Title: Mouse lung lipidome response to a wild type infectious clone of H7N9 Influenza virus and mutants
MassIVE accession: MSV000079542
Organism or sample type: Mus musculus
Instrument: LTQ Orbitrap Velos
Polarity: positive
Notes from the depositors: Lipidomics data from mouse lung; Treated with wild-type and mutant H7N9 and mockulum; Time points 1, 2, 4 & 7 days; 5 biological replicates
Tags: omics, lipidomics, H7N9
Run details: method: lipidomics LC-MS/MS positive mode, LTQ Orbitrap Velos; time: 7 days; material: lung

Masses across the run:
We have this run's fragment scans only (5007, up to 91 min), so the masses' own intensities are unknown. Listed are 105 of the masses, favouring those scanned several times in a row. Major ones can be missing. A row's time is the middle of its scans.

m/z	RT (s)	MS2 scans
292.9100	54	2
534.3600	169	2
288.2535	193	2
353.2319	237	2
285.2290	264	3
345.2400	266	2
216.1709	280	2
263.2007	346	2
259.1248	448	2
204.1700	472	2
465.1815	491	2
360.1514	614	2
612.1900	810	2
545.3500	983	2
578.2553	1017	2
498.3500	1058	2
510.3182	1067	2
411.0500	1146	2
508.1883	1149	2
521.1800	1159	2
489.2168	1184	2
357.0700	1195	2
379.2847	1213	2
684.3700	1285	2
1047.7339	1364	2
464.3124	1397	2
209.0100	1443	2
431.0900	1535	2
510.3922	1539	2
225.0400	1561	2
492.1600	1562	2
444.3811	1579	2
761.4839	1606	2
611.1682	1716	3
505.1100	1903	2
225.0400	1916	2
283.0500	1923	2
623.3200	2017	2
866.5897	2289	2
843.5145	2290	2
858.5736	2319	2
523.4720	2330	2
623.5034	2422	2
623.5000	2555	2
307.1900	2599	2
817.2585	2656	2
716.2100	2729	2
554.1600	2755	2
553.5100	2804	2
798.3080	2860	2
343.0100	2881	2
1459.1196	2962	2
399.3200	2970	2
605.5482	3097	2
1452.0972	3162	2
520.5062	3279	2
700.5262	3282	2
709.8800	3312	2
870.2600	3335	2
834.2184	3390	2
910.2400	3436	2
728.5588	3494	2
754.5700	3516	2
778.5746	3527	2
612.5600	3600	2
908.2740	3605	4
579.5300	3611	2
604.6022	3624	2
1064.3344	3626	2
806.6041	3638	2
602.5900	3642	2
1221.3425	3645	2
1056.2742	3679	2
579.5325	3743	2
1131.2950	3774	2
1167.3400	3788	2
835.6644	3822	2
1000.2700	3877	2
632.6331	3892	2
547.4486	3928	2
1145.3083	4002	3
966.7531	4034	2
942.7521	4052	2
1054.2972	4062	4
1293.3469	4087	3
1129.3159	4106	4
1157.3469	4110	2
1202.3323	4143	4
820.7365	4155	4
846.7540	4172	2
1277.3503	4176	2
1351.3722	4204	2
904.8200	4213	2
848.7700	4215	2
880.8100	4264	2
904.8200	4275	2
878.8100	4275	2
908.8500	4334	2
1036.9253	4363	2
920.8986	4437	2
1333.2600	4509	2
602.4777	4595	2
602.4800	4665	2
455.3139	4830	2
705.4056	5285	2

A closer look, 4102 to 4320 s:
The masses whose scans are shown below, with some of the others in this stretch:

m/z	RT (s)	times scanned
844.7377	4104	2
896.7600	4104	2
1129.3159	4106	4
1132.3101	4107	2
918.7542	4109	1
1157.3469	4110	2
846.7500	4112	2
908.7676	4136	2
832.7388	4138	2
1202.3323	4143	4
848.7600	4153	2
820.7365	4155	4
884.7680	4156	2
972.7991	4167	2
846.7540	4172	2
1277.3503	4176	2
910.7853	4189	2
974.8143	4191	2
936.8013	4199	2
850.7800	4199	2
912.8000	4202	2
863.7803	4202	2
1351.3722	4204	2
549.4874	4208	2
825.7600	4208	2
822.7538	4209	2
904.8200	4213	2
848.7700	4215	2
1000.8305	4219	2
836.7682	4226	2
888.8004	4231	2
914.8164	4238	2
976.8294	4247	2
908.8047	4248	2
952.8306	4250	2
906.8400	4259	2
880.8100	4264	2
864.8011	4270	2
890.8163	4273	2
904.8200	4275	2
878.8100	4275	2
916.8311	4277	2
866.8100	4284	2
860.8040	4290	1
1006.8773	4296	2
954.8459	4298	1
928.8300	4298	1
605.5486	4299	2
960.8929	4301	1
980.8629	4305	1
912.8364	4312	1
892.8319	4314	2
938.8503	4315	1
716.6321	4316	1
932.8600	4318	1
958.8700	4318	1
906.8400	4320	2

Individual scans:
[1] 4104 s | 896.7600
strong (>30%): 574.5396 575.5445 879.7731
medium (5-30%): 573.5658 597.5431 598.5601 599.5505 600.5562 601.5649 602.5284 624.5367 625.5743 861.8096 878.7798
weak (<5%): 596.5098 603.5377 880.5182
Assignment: Best ion formula, uncertain: C57H100NO6+. The selected precursor is its M+2 isotope peak.

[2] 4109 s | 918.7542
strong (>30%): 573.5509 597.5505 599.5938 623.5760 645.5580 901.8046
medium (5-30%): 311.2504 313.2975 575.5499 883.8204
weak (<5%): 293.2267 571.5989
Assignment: Ion formula C59H100NO6+; adduct and structure open. Likely class: Glycerolipids.
Peak formulas, by exact mass: m/z 645.5580 C45H73O2+ | m/z 623.5760 C43H75O2+ | m/z 597.5505 C40H71NO2+• | m/z 573.5509 C38H71NO2+• | m/z 293.2267 C22H29+

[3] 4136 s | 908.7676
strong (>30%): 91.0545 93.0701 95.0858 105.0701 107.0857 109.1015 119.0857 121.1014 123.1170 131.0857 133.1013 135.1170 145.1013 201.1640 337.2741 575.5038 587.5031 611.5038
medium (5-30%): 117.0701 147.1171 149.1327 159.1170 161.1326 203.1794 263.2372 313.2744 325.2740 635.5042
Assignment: triacylglycerol; TG 55:7; C58H98O6; [M+NH4]+. Only the total of carbons and double bonds is known.
Peak formulas, by exact mass: m/z 635.5042 C42H67O4+ | m/z 611.5038 C40H67O4+ | m/z 587.5031 C38H67O4+ | m/z 575.5038 C37H67O4+ | m/z 337.2741 C21H37O3+ | m/z 325.2740 C20H37O3+ | m/z 313.2744 C19H37O3+ | m/z 263.2372 C18H31O+ | m/z 203.1794 C15H23+ | m/z 201.1640 C15H21+ | m/z 161.1326 C12H17+ | m/z 159.1170 C12H15+ | m/z 149.1327 C11H17+ | m/z 147.1171 C11H15+ | m/z 145.1013 C11H13+ | m/z 135.1170 C10H15+ | m/z 133.1013 C10H13+ | m/z 131.0857 C10H11+ | m/z 123.1170 C9H15+ | m/z 121.1014 C9H13+ | m/z 119.0857 C9H11+ | m/z 117.0701 C9H9+ | m/z 109.1015 C8H13+ | m/z 107.0857 C8H11+ | m/z 105.0701 C8H9+ | m/z 95.0858 C7H11+ | m/z 93.0701 C7H9+ | m/z 91.0545 C7H7+

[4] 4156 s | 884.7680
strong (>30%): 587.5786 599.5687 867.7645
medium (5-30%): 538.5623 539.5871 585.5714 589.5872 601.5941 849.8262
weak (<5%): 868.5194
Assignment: Ion formula C56H102NO6+; adduct and structure open. Likely class: Glycerolipids.
Peak formulas, by exact mass: m/z 867.7645 C56H101NO5+• | m/z 601.5941 C41H77O2+ | m/z 587.5786 C40H75O2+

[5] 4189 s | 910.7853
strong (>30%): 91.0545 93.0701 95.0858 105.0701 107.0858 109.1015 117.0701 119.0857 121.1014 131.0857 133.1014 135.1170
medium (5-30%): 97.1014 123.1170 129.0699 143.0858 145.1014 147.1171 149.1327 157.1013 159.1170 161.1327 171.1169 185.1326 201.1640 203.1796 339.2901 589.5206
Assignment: Likely formula C58H100O6 ([M+NH4]+, ion C58H104NO6+). Likely class: Glycerolipids.
Peak formulas, by exact mass: m/z 589.5206 C38H69O4+ | m/z 339.2901 C21H39O3+ | m/z 203.1796 C15H23+ | m/z 201.1640 C15H21+ | m/z 185.1326 C14H17+ | m/z 171.1169 C13H15+ | m/z 161.1327 C12H17+ | m/z 159.1170 C12H15+ | m/z 157.1013 C12H13+ | m/z 149.1327 C11H17+ | m/z 147.1171 C11H15+ | m/z 145.1014 C11H13+ | m/z 143.0858 C11H11+ | m/z 135.1170 C10H15+ | m/z 133.1014 C10H13+ | m/z 131.0857 C10H11+ | m/z 129.0699 C10H9+ | m/z 123.1170 C9H15+ | m/z 121.1014 C9H13+ | m/z 119.0857 C9H11+ | m/z 117.0701 C9H9+ | m/z 109.1015 C8H13+ | m/z 107.0858 C8H11+ | m/z 105.0701 C8H9+ | m/z 97.1014 C7H13+ | m/z 95.0858 C7H11+ | m/z 93.0701 C7H9+ | m/z 91.0545 C7H7+

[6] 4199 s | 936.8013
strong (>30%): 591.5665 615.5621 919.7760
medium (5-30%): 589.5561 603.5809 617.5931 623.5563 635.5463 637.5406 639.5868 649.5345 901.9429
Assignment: Ion formula C60H106NO6+; adduct and structure open.
Peak formulas, by exact mass: m/z 919.7760 C60H103O6+ (NH3 lost) | m/z 637.5406 C39H73O6+ | m/z 617.5931 C44H75N+• | m/z 615.5621 C40H73NO3+• | m/z 589.5561 C39H73O3+

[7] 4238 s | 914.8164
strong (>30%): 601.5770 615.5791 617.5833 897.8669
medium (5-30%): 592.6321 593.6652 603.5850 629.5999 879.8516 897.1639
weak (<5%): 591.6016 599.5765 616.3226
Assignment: Ion formula C58H108NO6+; adduct and structure open. Likely class: Glycerolipids.
Peak formulas, by exact mass: m/z 601.5770 C37H77O5+ | m/z 599.5765 C41H75O2+

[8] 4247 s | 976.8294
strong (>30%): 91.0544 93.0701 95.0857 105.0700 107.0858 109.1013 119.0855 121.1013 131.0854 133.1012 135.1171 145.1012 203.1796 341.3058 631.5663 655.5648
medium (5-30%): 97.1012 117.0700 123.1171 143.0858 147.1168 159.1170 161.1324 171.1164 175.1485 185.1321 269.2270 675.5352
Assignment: triacylglycerol; TG 60:8; C63H106O6; [M+NH4]+. Sum composition; the individual chains are not resolved.
Peak formulas, by exact mass: m/z 675.5352 C45H71O4+ | m/z 655.5648 C43H75O4+ | m/z 631.5663 C41H75O4+ | m/z 341.3058 C21H41O3+ | m/z 269.2270 C20H29+ | m/z 203.1796 C15H23+ | m/z 185.1321 C14H17+ | m/z 175.1485 C13H19+ | m/z 171.1164 C13H15+ | m/z 161.1324 C12H17+ | m/z 159.1170 C12H15+ | m/z 147.1168 C11H15+ | m/z 145.1012 C11H13+ | m/z 143.0858 C11H11+ | m/z 135.1171 C10H15+ | m/z 133.1012 C10H13+ | m/z 131.0854 C10H11+ | m/z 123.1171 C9H15+ | m/z 121.1013 C9H13+ | m/z 119.0855 C9H11+ | m/z 117.0700 C9H9+ | m/z 109.1013 C8H13+ | m/z 107.0858 C8H11+ | m/z 105.0700 C8H9+ | m/z 97.1012 C7H13+ | m/z 95.0857 C7H11+ | m/z 93.0701 C7H9+ | m/z 91.0544 C7H7+

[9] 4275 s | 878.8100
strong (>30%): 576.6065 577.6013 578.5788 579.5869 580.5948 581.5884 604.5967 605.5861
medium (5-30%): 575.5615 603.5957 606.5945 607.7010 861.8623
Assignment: Best ion formula, uncertain: C55H106NO6+. The selected precursor is its M+2 isotope peak.

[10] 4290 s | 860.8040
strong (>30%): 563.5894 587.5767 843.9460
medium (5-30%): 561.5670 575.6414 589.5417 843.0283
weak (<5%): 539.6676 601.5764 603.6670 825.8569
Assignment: Best ion formula, uncertain: C55H106NO5+. A better scan would help confirm this.

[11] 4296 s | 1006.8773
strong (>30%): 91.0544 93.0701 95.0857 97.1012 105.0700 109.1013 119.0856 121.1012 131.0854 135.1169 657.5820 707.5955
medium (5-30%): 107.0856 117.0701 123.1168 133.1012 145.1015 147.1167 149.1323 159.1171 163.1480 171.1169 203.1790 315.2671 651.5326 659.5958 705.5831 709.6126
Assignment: Lipid: TG 62:7 (C65H112O6, [M+NH4]+).
Peak formulas, by exact mass: m/z 709.6126 C47H81O4+ | m/z 707.5955 C47H79O4+ | m/z 705.5831 C47H77O4+ | m/z 659.5958 C43H79O4+ | m/z 657.5820 C43H77O4+ | m/z 651.5326 C43H71O4+ | m/z 315.2671 C22H35O+ | m/z 203.1790 C15H23+ | m/z 171.1169 C13H15+ | m/z 163.1480 C12H19+ | m/z 159.1171 C12H15+ | m/z 149.1323 C11H17+ | m/z 147.1167 C11H15+ | m/z 145.1015 C11H13+ | m/z 135.1169 C10H15+ | m/z 133.1012 C10H13+ | m/z 131.0854 C10H11+ | m/z 123.1168 C9H15+ | m/z 121.1012 C9H13+ | m/z 119.0856 C9H11+ | m/z 117.0701 C9H9+ | m/z 109.1013 C8H13+ | m/z 107.0856 C8H11+ | m/z 105.0700 C8H9+ | m/z 97.1012 C7H13+ | m/z 95.0857 C7H11+ | m/z 93.0701 C7H9+ | m/z 91.0544 C7H7+

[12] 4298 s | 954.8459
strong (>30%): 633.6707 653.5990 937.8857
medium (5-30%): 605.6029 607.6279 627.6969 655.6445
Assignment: Best ion formula, uncertain: C61H112NO6+. A better scan would help confirm this.

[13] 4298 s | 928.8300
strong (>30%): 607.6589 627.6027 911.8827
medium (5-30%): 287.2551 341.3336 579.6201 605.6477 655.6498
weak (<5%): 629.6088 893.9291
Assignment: Best ion formula, uncertain: C59H110NO6+.

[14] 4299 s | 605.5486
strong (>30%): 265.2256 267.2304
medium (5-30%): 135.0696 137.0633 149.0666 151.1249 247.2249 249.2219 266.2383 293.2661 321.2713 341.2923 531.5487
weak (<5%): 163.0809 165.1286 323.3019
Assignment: Best ion formula, uncertain: C39H73O4+. A better scan would help confirm this.

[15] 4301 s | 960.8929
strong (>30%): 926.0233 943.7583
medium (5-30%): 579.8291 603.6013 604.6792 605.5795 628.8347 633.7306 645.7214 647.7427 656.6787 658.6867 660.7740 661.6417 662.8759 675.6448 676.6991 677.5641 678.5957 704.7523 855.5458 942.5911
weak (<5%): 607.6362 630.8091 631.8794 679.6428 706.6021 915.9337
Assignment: Best ion formula, uncertain: C61H118NO6+.

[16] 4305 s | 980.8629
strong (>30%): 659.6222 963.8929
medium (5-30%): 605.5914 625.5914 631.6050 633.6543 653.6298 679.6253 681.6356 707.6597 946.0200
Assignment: Best ion formula, uncertain: C63H114NO6+.

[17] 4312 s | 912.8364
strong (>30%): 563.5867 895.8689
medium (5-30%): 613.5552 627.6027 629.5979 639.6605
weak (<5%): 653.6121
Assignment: Best ion formula, uncertain: C59H110NO5+. A better scan would help confirm this. Some main peaks are unassigned, so the spectrum may be mixed.

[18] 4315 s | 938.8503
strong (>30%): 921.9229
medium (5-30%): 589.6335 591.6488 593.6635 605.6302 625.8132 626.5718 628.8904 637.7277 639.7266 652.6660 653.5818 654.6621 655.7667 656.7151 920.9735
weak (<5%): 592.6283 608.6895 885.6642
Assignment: Best ion formula, uncertain: C61H112NO5+. Another ion of the same compound would help confirm this.

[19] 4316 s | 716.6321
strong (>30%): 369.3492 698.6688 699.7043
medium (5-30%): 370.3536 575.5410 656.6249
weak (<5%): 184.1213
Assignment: Fragments are those of a cholesteryl ester. Mass fits CE 22:5, C49H78O2, as [M+NH4]+.
Peak formulas, by exact mass: m/z 575.5410 C41H69N+•

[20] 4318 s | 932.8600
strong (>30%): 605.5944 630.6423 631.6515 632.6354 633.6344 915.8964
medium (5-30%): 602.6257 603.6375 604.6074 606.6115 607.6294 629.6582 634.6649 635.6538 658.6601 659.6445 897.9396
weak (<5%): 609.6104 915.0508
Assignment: Best ion formula, uncertain: C59H114NO6+. A better scan would help confirm this.

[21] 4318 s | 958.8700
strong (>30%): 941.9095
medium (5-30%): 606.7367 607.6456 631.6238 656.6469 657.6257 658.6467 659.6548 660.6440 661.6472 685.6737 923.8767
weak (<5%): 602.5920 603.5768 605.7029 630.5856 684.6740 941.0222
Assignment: Best ion formula, uncertain: C61H114NO6+. The selected precursor is its M+2 isotope peak.

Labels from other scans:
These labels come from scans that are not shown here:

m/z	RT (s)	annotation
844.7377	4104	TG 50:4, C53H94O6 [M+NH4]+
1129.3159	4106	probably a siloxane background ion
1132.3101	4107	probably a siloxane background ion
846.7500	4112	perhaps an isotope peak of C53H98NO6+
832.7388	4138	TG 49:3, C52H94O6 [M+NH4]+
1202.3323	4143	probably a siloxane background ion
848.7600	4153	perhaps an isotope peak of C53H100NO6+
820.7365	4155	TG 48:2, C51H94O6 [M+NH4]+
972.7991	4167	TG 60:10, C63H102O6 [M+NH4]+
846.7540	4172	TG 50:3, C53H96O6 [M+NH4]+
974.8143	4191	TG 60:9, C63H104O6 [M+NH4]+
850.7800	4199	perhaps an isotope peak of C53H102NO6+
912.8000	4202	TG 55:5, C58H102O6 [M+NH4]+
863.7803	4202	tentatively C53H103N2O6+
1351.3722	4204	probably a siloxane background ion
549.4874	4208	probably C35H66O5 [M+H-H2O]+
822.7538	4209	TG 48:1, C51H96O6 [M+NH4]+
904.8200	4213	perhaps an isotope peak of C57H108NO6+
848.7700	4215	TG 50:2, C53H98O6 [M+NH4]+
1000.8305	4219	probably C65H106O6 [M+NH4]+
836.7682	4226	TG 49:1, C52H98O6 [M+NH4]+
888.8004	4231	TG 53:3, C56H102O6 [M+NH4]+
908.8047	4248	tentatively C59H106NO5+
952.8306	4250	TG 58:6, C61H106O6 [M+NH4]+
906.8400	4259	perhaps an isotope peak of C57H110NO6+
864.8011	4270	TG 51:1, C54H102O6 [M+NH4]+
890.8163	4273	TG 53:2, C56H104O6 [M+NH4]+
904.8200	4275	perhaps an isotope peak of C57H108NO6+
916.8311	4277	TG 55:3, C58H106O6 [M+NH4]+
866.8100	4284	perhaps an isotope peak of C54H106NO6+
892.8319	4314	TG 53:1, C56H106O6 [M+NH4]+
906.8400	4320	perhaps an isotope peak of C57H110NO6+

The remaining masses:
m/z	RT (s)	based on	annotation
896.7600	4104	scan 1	perhaps an isotope peak of C57H100NO6+
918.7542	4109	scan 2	C59H100NO6+
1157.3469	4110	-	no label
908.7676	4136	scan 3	TG 55:7, C58H98O6 [M+NH4]+
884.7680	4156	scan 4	C56H102NO6+
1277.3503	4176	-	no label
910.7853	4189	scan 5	probably C58H100O6 [M+NH4]+
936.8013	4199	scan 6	C60H106NO6+
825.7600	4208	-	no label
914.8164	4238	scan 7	C58H108NO6+
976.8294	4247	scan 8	TG 60:8, C63H106O6 [M+NH4]+
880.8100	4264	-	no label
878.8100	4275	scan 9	perhaps an isotope peak of C55H106NO6+
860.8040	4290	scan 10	tentatively C55H106NO5+
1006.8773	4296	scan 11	TG 62:7, C65H112O6 [M+NH4]+
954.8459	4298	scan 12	tentatively C61H112NO6+
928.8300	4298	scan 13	tentatively C59H110NO6+
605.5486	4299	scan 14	tentatively C39H73O4+
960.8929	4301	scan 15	tentatively C61H118NO6+
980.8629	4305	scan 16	tentatively C63H114NO6+
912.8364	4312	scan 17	tentatively C59H110NO5+ (the spectrum may be mixed)
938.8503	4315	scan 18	tentatively C61H112NO5+
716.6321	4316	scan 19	CE 22:5, C49H78O2 [M+NH4]+
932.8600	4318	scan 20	tentatively C59H114NO6+
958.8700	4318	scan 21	perhaps an isotope peak of C61H114NO6+